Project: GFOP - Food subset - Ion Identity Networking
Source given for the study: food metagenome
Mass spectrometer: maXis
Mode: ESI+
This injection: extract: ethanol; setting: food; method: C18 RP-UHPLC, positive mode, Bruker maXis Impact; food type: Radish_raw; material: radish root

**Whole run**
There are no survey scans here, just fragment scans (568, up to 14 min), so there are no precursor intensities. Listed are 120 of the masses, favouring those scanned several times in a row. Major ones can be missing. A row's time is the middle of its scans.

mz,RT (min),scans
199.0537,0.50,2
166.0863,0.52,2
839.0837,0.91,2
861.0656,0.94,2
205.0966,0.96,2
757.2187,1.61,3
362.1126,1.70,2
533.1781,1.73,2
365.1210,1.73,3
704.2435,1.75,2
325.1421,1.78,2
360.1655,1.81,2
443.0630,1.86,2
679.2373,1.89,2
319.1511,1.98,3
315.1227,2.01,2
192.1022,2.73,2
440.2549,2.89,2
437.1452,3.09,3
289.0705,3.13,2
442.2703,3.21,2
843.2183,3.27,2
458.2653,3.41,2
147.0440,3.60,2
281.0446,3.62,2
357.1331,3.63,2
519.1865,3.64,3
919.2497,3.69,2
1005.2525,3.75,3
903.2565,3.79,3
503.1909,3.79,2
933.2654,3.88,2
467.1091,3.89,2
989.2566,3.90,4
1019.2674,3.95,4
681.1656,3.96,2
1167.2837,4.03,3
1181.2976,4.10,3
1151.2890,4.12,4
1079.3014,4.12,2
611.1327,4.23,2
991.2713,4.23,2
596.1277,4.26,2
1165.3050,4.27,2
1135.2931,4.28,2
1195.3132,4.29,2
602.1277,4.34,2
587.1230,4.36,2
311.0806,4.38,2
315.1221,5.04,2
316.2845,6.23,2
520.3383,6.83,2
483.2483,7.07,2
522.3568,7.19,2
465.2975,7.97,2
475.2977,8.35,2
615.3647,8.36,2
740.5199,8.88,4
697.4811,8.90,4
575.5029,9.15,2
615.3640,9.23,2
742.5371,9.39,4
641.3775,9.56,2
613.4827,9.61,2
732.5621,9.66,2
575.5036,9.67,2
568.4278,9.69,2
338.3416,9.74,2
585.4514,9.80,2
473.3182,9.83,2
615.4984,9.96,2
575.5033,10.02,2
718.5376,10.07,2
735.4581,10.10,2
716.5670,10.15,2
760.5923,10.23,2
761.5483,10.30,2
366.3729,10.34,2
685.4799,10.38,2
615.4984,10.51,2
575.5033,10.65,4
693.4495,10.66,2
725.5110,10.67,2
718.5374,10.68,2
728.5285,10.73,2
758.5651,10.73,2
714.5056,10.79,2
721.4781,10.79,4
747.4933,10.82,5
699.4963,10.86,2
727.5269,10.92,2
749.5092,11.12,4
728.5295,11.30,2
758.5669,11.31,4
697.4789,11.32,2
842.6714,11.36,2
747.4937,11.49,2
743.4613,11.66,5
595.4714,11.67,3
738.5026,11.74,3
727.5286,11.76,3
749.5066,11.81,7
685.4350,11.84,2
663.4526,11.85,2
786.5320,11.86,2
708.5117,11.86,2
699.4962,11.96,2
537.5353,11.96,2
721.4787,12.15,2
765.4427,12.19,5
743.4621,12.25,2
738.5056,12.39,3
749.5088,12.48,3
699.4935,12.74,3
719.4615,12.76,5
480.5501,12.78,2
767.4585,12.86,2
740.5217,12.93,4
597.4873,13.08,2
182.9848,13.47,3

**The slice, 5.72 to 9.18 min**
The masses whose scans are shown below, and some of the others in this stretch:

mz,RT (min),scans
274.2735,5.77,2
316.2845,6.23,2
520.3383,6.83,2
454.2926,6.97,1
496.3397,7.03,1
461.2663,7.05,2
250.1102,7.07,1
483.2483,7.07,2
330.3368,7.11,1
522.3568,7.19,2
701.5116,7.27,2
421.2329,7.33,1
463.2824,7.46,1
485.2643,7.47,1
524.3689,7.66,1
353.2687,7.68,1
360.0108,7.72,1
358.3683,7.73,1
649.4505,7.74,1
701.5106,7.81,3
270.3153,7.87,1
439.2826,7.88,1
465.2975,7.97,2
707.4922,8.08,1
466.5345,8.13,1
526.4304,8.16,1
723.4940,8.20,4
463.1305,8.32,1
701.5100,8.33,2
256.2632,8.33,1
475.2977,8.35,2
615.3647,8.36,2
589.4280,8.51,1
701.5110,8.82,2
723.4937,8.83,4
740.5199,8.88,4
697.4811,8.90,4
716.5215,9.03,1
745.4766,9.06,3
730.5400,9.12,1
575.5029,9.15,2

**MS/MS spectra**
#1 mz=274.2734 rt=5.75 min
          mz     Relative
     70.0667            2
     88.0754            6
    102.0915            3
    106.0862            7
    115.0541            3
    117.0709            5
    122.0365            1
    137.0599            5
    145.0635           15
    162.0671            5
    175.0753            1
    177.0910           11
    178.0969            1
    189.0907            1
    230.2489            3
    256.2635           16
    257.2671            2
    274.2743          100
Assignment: Composition C16H36NO2+; not identified further.

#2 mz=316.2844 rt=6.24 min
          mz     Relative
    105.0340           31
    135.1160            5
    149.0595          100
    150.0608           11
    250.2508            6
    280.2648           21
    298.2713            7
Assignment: C18H38NO3+; most likely C18H37NO3 as [M+H]+. No structure assigned.

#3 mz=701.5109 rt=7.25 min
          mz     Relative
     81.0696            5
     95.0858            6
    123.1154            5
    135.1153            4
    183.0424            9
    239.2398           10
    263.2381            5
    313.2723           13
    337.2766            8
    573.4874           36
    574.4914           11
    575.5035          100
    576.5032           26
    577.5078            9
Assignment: Tentatively 1-palmitoyl-2-linoleoyl-glycero-3-phosphoethanol, CCCCCC=CCC=CCCCCCCCC(=O)OC(COC(=O)CCCCCCCCCCCCCCC)COP(=O)(O)OCC or a related isomer (C39H73O8P, [M+H]+). Estimated probability 0.55.
Assigned peaks:
  81.0696: C6H9+
  95.0858: C7H11+
  183.0424: C5H12O5P+
  263.2381: C18H31O+
  313.2723: C19H37O3+
  573.4874: C37H65O4+
  575.5035: C37H67O4+ (C2H7O4P lost)

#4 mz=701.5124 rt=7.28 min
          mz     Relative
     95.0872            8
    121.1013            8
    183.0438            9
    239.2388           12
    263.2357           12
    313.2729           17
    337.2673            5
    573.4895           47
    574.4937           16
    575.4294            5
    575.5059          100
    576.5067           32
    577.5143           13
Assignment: Tentatively 1-palmitoyl-2-linoleoyl-glycero-3-phosphoethanol, CCCCCC=CCC=CCCCCCCCC(=O)OC(COC(=O)CCCCCCCCCCCCCCC)COP(=O)(O)OCC or a related isomer (C39H73O8P, [M+H]+). Estimated probability 0.55.
Assigned peaks:
  121.1013: C9H13+
  183.0438: C12H7O2+
  263.2357: C18H31O+
  313.2729: C19H37O3+
  573.4895: C37H65O4+
  575.5059: C37H67O4+ (C2H7O4P lost)

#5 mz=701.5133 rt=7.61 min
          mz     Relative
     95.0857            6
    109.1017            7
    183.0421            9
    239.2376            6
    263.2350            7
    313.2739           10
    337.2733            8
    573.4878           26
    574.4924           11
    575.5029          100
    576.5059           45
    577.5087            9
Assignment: Tentatively 1-palmitoyl-2-linoleoyl-glycero-3-phosphoethanol, CCCCCC=CCC=CCCCCCCCC(=O)OC(COC(=O)CCCCCCCCCCCCCCC)COP(=O)(O)OCC or a related isomer (C39H73O8P, [M+H]+). Estimated probability 0.55. Class: Glycerophospholipids.
Assigned peaks:
  95.0857: C7H11+
  109.1017: C8H13+
  183.0421: C5H12O5P+
  239.2376: C16H31O+
  313.2739: C19H37O3+
  337.2733: C21H37O3+
  573.4878: C37H65O4+
  575.5029: C37H67O4+ (C2H7O4P lost)

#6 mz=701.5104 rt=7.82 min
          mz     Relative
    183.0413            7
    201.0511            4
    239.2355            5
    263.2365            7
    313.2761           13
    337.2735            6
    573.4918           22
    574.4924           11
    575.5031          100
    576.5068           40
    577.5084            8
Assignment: Tentatively 1-palmitoyl-2-linoleoyl-glycero-3-phosphoethanol, CCCCCC=CCC=CCCCCCCCC(=O)OC(COC(=O)CCCCCCCCCCCCCCC)COP(=O)(O)OCC or a related isomer (C39H73O8P, [M+H]+). Estimated probability 0.56.
Assigned peaks:
  183.0413: C5H12O5P+
  201.0511: C5H14O6P+
  239.2355: C16H31O+
  263.2365: C18H31O+
  337.2735: C21H37O3+
  575.5031: C37H67O4+ (C2H7O4P lost)

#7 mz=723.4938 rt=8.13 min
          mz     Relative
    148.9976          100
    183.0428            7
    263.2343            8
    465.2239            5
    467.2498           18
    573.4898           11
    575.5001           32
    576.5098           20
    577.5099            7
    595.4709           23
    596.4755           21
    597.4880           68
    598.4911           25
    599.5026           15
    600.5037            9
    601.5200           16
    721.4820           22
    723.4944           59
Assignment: Tentatively CCCCCC=CCC=CCCCCCCCC(=O)OCC(COP(=O)(O)OCC)OC(=O)CCCCCCCCCCCCCCC or a related isomer (C39H73O8P, [M+Na]+). Estimated probability 0.52.
Assigned peaks:
  148.9976: C2H7NaO4P+
  263.2343: C16H32NaO+
  573.4898: C37H65O4+
  599.5026: C37H68NaO4+ (C2H5O4P lost)
  723.4944: C39H73NaO8P+ (precursor)

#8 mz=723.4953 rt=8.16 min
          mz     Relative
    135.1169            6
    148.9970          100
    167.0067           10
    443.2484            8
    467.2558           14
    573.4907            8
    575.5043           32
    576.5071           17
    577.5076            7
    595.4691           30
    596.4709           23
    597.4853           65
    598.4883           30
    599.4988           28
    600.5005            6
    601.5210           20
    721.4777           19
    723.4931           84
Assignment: Tentatively CCCCCC=CCC=CCCCCCCCC(=O)OCC(COP(=O)(O)OCC)OC(=O)CCCCCCCCCCCCCCC or a related isomer (C39H73O8P, [M+Na]+). Estimated probability 0.52.
Assigned peaks:
  135.1169: C10H15+
  148.9970: C2H7NaO4P+
  575.5043: C37H67O4+ (C2H6NaO4P lost)
  599.4988: C37H68NaO4+ (C2H5O4P lost)
  723.4931: C39H73NaO8P+ (precursor)

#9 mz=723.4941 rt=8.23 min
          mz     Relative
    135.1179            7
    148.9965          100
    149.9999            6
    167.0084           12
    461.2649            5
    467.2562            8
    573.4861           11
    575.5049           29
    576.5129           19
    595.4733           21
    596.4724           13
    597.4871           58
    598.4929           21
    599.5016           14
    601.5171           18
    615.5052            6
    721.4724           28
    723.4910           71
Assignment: Tentatively CCCCCC=CCC=CCCCCCCCC(=O)OCC(COP(=O)(O)OCC)OC(=O)CCCCCCCCCCCCCCC or a related isomer (C39H73O8P, [M+Na]+). Estimated probability 0.52.
Assigned peaks:
  148.9965: C2H7NaO4P+
  167.0084: C2H9NaO5P+
  575.5049: C37H67O4+ (C2H6NaO4P lost)
  576.5129: C37H68O4+•
  599.5016: C37H68NaO4+ (C2H5O4P lost)
  601.5171: C37H70NaO4+ (C2H3O4P lost)
  723.4910: C39H73NaO8P+ (precursor)

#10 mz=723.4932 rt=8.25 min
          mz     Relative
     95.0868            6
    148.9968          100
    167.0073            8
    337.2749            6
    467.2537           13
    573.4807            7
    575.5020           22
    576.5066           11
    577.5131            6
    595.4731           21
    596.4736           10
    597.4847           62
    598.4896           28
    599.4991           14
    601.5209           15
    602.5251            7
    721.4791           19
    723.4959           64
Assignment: Tentatively CCCCCC=CCC=CCCCCCCCC(=O)OCC(COP(=O)(O)OCC)OC(=O)CCCCCCCCCCCCCCC or a related isomer (C39H73O8P, [M+Na]+). Estimated probability 0.53.
Assigned peaks:
  148.9968: C2H7NaO4P+
  167.0073: C2H9NaO5P+
  337.2749: C21H37O3+
  467.2537: C23H41NaO6P+
  599.4991: C37H68NaO4+ (C2H5O4P lost)
  723.4959: C39H73NaO8P+ (precursor)

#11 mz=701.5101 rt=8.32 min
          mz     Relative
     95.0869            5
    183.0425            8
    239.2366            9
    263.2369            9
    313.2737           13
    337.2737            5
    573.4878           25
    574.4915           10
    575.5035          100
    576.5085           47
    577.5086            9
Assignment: Tentatively 1-palmitoyl-2-linoleoyl-glycero-3-phosphoethanol, CCCCCC=CCC=CCCCCCCCC(=O)OC(COC(=O)CCCCCCCCCCCCCCC)COP(=O)(O)OCC or a related isomer (C39H73O8P, [M+H]+). Estimated probability 0.56. Class: Glycerophospholipids.
Assigned peaks:
  183.0425: C5H12O5P+
  239.2366: C16H31O+
  263.2369: C18H31O+
  313.2737: C19H37O3+
  337.2737: C21H37O3+
  573.4878: C37H65O4+
  575.5035: C37H67O4+ (C2H7O4P lost)

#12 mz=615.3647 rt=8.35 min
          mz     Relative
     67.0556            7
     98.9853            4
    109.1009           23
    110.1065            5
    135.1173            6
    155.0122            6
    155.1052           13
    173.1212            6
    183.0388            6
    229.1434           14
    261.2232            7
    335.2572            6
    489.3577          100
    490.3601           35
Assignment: By mass alone: 135.1173 C10H15+, 109.1009 C8H13+.

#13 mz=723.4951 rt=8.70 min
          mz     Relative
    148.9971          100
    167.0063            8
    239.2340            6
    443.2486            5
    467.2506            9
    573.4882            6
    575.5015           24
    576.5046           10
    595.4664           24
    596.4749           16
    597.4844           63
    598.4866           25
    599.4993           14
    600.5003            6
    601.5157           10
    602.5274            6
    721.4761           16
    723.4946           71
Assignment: Composition C41H72O8P+; not identified further. This scan alone may not settle the call.

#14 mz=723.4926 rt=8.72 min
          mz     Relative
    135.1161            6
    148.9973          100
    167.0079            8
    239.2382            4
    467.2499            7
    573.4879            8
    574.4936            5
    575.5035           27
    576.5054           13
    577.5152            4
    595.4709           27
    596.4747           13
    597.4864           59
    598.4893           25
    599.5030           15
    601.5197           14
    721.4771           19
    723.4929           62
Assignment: Tentatively CCCCCC=CCC=CCCCCCCCC(=O)OCC(COP(=O)(O)OCC)OC(=O)CCCCCCCCCCCCCCC or a related isomer (C39H73O8P, [M+Na]+). Estimated probability 0.53.
Assigned peaks:
  135.1161: C10H15+
  148.9973: C2H7NaO4P+
  167.0079: C2H9NaO5P+
  577.5152: C35H70NaO4+ (C4H3O4P lost)
  599.5030: C37H68NaO4+ (C2H5O4P lost)
  723.4929: C39H73NaO8P+ (precursor)

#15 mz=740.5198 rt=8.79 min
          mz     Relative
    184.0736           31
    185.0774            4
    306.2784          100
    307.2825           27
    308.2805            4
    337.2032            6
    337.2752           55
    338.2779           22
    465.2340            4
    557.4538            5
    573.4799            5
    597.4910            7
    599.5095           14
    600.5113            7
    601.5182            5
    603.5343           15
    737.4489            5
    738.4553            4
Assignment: C41H75NO8P+; most likely C41H74NO8P as [M+H]+. No structure assigned. Estimated probability 0.97.
Assigned peaks:
  184.0736: C5H15NO4P+
  306.2784: C20H36NO+
  337.2752: C21H37O3+
  557.4538: C36H61O4+ (C5H14NO4P lost)
  600.5113: C35H71NO4P+ (C6H4O4 lost)
  601.5182: C39H69O4+ (C2H6NO4P lost)
  603.5343: C39H71O4+ (C2H4NO4P lost)

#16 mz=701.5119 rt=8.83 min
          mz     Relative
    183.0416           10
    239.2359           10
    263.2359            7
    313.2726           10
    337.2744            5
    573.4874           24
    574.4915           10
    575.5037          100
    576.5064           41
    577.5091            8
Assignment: Tentatively 1-palmitoyl-2-linoleoyl-glycero-3-phosphoethanol, CCCCCC=CCC=CCCCCCCCC(=O)OC(COC(=O)CCCCCCCCCCCCCCC)COP(=O)(O)OCC or a related isomer (C39H73O8P, [M+H]+). Estimated probability 0.56.
Assigned peaks:
  183.0416: C5H12O5P+
  239.2359: C16H31O+
  263.2359: C18H31O+
  313.2726: C19H37O3+
  337.2744: C21H37O3+
  573.4874: C37H65O4+
  575.5037: C37H67O4+ (C2H7O4P lost)

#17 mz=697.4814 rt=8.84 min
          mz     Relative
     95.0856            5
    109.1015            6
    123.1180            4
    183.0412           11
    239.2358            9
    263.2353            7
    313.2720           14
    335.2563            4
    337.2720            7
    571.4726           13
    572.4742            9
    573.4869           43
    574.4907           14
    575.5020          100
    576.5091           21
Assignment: By mass alone: 109.1015 C8H13+, 95.0856 C7H11+.

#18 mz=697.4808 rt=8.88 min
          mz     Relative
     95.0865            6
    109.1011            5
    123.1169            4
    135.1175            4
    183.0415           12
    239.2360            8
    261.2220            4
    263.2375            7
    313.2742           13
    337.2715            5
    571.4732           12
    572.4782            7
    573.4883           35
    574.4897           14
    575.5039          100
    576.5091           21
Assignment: Tentative formulas, best first: C39H70O8P+, score 0.73. The first would be C39H69O8P as [M+H]+. Under C39H70O8P+: assigned product ions: 575.5039 C37H67O4+, 573.4883 C37H65O4+, 571.4732 C37H63O4+, 313.2742 C19H37O3+, 263.2375 C18H31O+, 261.2220 C18H29O+, 239.2360 C16H31O+, 183.0415 C5H12O5P+, 135.1175 C10H15+, 123.1169 C9H15+, 109.1011 C8H13+.

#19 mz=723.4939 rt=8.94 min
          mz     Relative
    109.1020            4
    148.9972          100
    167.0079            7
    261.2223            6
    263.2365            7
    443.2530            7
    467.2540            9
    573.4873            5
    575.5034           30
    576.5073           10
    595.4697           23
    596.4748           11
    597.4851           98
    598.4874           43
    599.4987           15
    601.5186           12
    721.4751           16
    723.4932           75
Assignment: Tentatively CCCCCC=CCC=CCCCCCCCC(=O)OCC(COP(=O)(O)OCC)OC(=O)CCCCCCCCCCCCCCC or a related isomer (C39H73O8P, [M+Na]+). Estimated probability 0.53.
Assigned peaks:
  109.1020: C8H13+
  148.9972: C2H7NaO4P+
  167.0079: C2H9NaO5P+
  261.2223: C18H29O+
  263.2365: C18H31O+
  443.2530: C21H41NaO6P+
  467.2540: C23H41NaO6P+
  599.4987: C37H68NaO4+ (C2H5O4P lost)
  601.5186: C37H70NaO4+ (C2H3O4P lost)
  723.4932: C39H73NaO8P+ (precursor)

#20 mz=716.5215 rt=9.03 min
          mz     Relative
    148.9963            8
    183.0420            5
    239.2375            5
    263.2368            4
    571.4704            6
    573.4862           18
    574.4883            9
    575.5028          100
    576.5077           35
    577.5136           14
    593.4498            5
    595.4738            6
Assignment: [M+H]+ of PE 34:2, C39H74NO8P (rule-based lipid annotation). Sum composition; the individual chains are not resolved.
Assigned peaks:
  183.0420: C5H12O5P+
  239.2375: C16H31O+
  263.2368: C18H31O+
  571.4704: C37H63O4+
  573.4862: C37H65O4+
  575.5028: C37H67O4+ (C2H8NO4P lost)

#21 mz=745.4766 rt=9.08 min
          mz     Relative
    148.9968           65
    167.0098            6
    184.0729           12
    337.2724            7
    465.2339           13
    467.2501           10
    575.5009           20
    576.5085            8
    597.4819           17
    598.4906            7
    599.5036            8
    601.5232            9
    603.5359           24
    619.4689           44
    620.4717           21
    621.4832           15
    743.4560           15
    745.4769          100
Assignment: C41H71NaO8P+; most likely C41H71O8P as [M+Na]+. No structure assigned. Estimated probability 0.90.
Assigned peaks:
  148.9968: C2H7NaO4P+
  598.4906: C37H67NaO4+•
  603.5359: C39H71O4+ (C2NaO4P lost)
  621.4832: C39H66NaO4+ (C2H5O4P lost)
  745.4769: C41H71NaO8P+ (precursor)

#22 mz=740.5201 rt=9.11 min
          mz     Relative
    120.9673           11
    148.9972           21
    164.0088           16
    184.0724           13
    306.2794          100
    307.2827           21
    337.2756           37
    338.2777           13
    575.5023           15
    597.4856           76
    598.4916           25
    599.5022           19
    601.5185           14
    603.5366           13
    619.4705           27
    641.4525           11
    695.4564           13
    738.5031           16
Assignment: Tentative composition C41H75NO8P+. Estimated probability 0.80. Class: Glycerophospholipids.
Assigned peaks:
  184.0724: C5H15NO4P+
  306.2794: C20H36NO+
  575.5023: C37H67O4+ (C4H8NO4P lost)
  599.5022: C39H67O4+ (C2H8NO4P lost)
  601.5185: C39H69O4+ (C2H6NO4P lost)
  603.5366: C39H71O4+ (C2H4NO4P lost)
  619.4705: C34H68O7P+ (C7H7NO lost)
  641.4525: C36H66O7P+ (C5H9NO lost)

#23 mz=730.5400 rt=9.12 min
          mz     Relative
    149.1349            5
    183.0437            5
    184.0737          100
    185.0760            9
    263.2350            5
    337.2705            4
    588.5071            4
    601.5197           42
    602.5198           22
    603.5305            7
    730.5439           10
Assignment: [M+H]+ of PC 32:2, C40H76NO8P (rule-based lipid annotation).
Assigned peaks:
  183.0437: C12H7O2+
  184.0737: C5H15NO4P+
  601.5197: C39H69O4+
  730.5439: C40H77NO8P+ (precursor)

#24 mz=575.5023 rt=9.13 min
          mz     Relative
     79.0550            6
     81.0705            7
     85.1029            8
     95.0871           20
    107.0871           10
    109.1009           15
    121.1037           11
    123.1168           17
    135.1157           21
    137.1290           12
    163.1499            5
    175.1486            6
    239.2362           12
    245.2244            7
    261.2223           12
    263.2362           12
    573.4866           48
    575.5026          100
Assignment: Composition C37H67O4+; not identified further. This scan alone may not settle the call.

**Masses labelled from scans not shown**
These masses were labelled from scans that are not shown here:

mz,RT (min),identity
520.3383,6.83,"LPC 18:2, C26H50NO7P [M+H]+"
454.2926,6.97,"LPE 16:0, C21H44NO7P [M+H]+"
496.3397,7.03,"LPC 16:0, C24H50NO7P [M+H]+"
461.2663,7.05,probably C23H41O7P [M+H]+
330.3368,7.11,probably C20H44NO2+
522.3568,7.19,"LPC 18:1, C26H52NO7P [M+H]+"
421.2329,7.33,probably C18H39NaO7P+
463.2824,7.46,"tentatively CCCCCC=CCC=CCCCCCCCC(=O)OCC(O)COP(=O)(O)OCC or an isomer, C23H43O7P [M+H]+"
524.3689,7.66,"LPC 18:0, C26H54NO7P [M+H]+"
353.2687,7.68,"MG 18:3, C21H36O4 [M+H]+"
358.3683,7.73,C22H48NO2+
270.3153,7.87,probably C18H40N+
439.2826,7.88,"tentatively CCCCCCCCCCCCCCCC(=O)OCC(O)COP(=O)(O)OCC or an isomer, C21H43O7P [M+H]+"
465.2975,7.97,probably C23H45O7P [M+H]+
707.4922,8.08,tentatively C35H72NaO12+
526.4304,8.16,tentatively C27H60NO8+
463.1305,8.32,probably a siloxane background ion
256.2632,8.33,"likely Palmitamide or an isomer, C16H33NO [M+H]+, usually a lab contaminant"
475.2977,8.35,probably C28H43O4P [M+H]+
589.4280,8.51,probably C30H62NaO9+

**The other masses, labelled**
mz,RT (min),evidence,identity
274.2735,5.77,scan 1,probably C16H36NO2+
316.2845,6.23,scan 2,probably C18H37NO3 [M+H]+
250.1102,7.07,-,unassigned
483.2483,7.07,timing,probably [M+Na]+ of the molecule that gives 461.2663 (C23H41O7P)
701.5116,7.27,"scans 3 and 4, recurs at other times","tentatively 1-palmitoyl-2-linoleoyl-glycero-3-phosphoethanol or an isomer, C39H73O8P [M+H]+ (perhaps background, or a peak's tail)"
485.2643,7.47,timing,probably [M+Na]+ of the molecule that gives 463.2824 (tentatively CCCCCC=CCC=CCCCCCCCC(=O)OCC(O)COP(=O)(O)OCC or an isomer)
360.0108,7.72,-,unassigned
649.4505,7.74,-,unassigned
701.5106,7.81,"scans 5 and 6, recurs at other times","tentatively 1-palmitoyl-2-linoleoyl-glycero-3-phosphoethanol or an isomer, C39H73O8P [M+H]+ (perhaps background, or a peak's tail)"
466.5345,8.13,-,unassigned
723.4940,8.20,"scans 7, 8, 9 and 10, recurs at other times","tentatively CCCCCC=CCC=CCCCCCCCC(=O)OCC(COP(=O)(O)OCC)OC(=O)CCCCCCCCCCCCCCC or an isomer, C39H73O8P [M+Na]+ (perhaps background, or a peak's tail)"
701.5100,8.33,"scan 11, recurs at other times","tentatively 1-palmitoyl-2-linoleoyl-glycero-3-phosphoethanol or an isomer, C39H73O8P [M+H]+ (perhaps background, or a peak's tail)"
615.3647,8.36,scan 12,unassigned
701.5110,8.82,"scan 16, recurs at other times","tentatively 1-palmitoyl-2-linoleoyl-glycero-3-phosphoethanol or an isomer, C39H73O8P [M+H]+ (perhaps background, or a peak's tail)"
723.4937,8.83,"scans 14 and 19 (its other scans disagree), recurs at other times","tentatively CCCCCC=CCC=CCCCCCCCC(=O)OCC(COP(=O)(O)OCC)OC(=O)CCCCCCCCCCCCCCC or an isomer, C39H73O8P [M+Na]+ (perhaps background, or a peak's tail)"
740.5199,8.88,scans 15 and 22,probably C41H74NO8P [M+H]+
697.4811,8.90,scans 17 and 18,unassigned
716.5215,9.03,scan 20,"PE 34:2, C39H74NO8P [M+H]+"
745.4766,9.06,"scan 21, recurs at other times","probably C41H71O8P [M+Na]+ (perhaps background, or a peak's tail)"
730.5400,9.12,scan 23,"PC 32:2, C40H76NO8P [M+H]+"
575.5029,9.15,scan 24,probably C37H67O4+

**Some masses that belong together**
- At 7.05 min, 2 masses probably come from one molecule, C23H41O7P: 461.2663 [M+H]+ and 483.2483 [M+Na]+.
- At 7.46 min, 2 masses probably come from one molecule, tentatively CCCCCC=CCC=CCCCCCCCC(=O)OCC(O)COP(=O)(O)OCC or an isomer (C23H43O7P): 463.2824 [M+H]+ and 485.2643 [M+Na]+.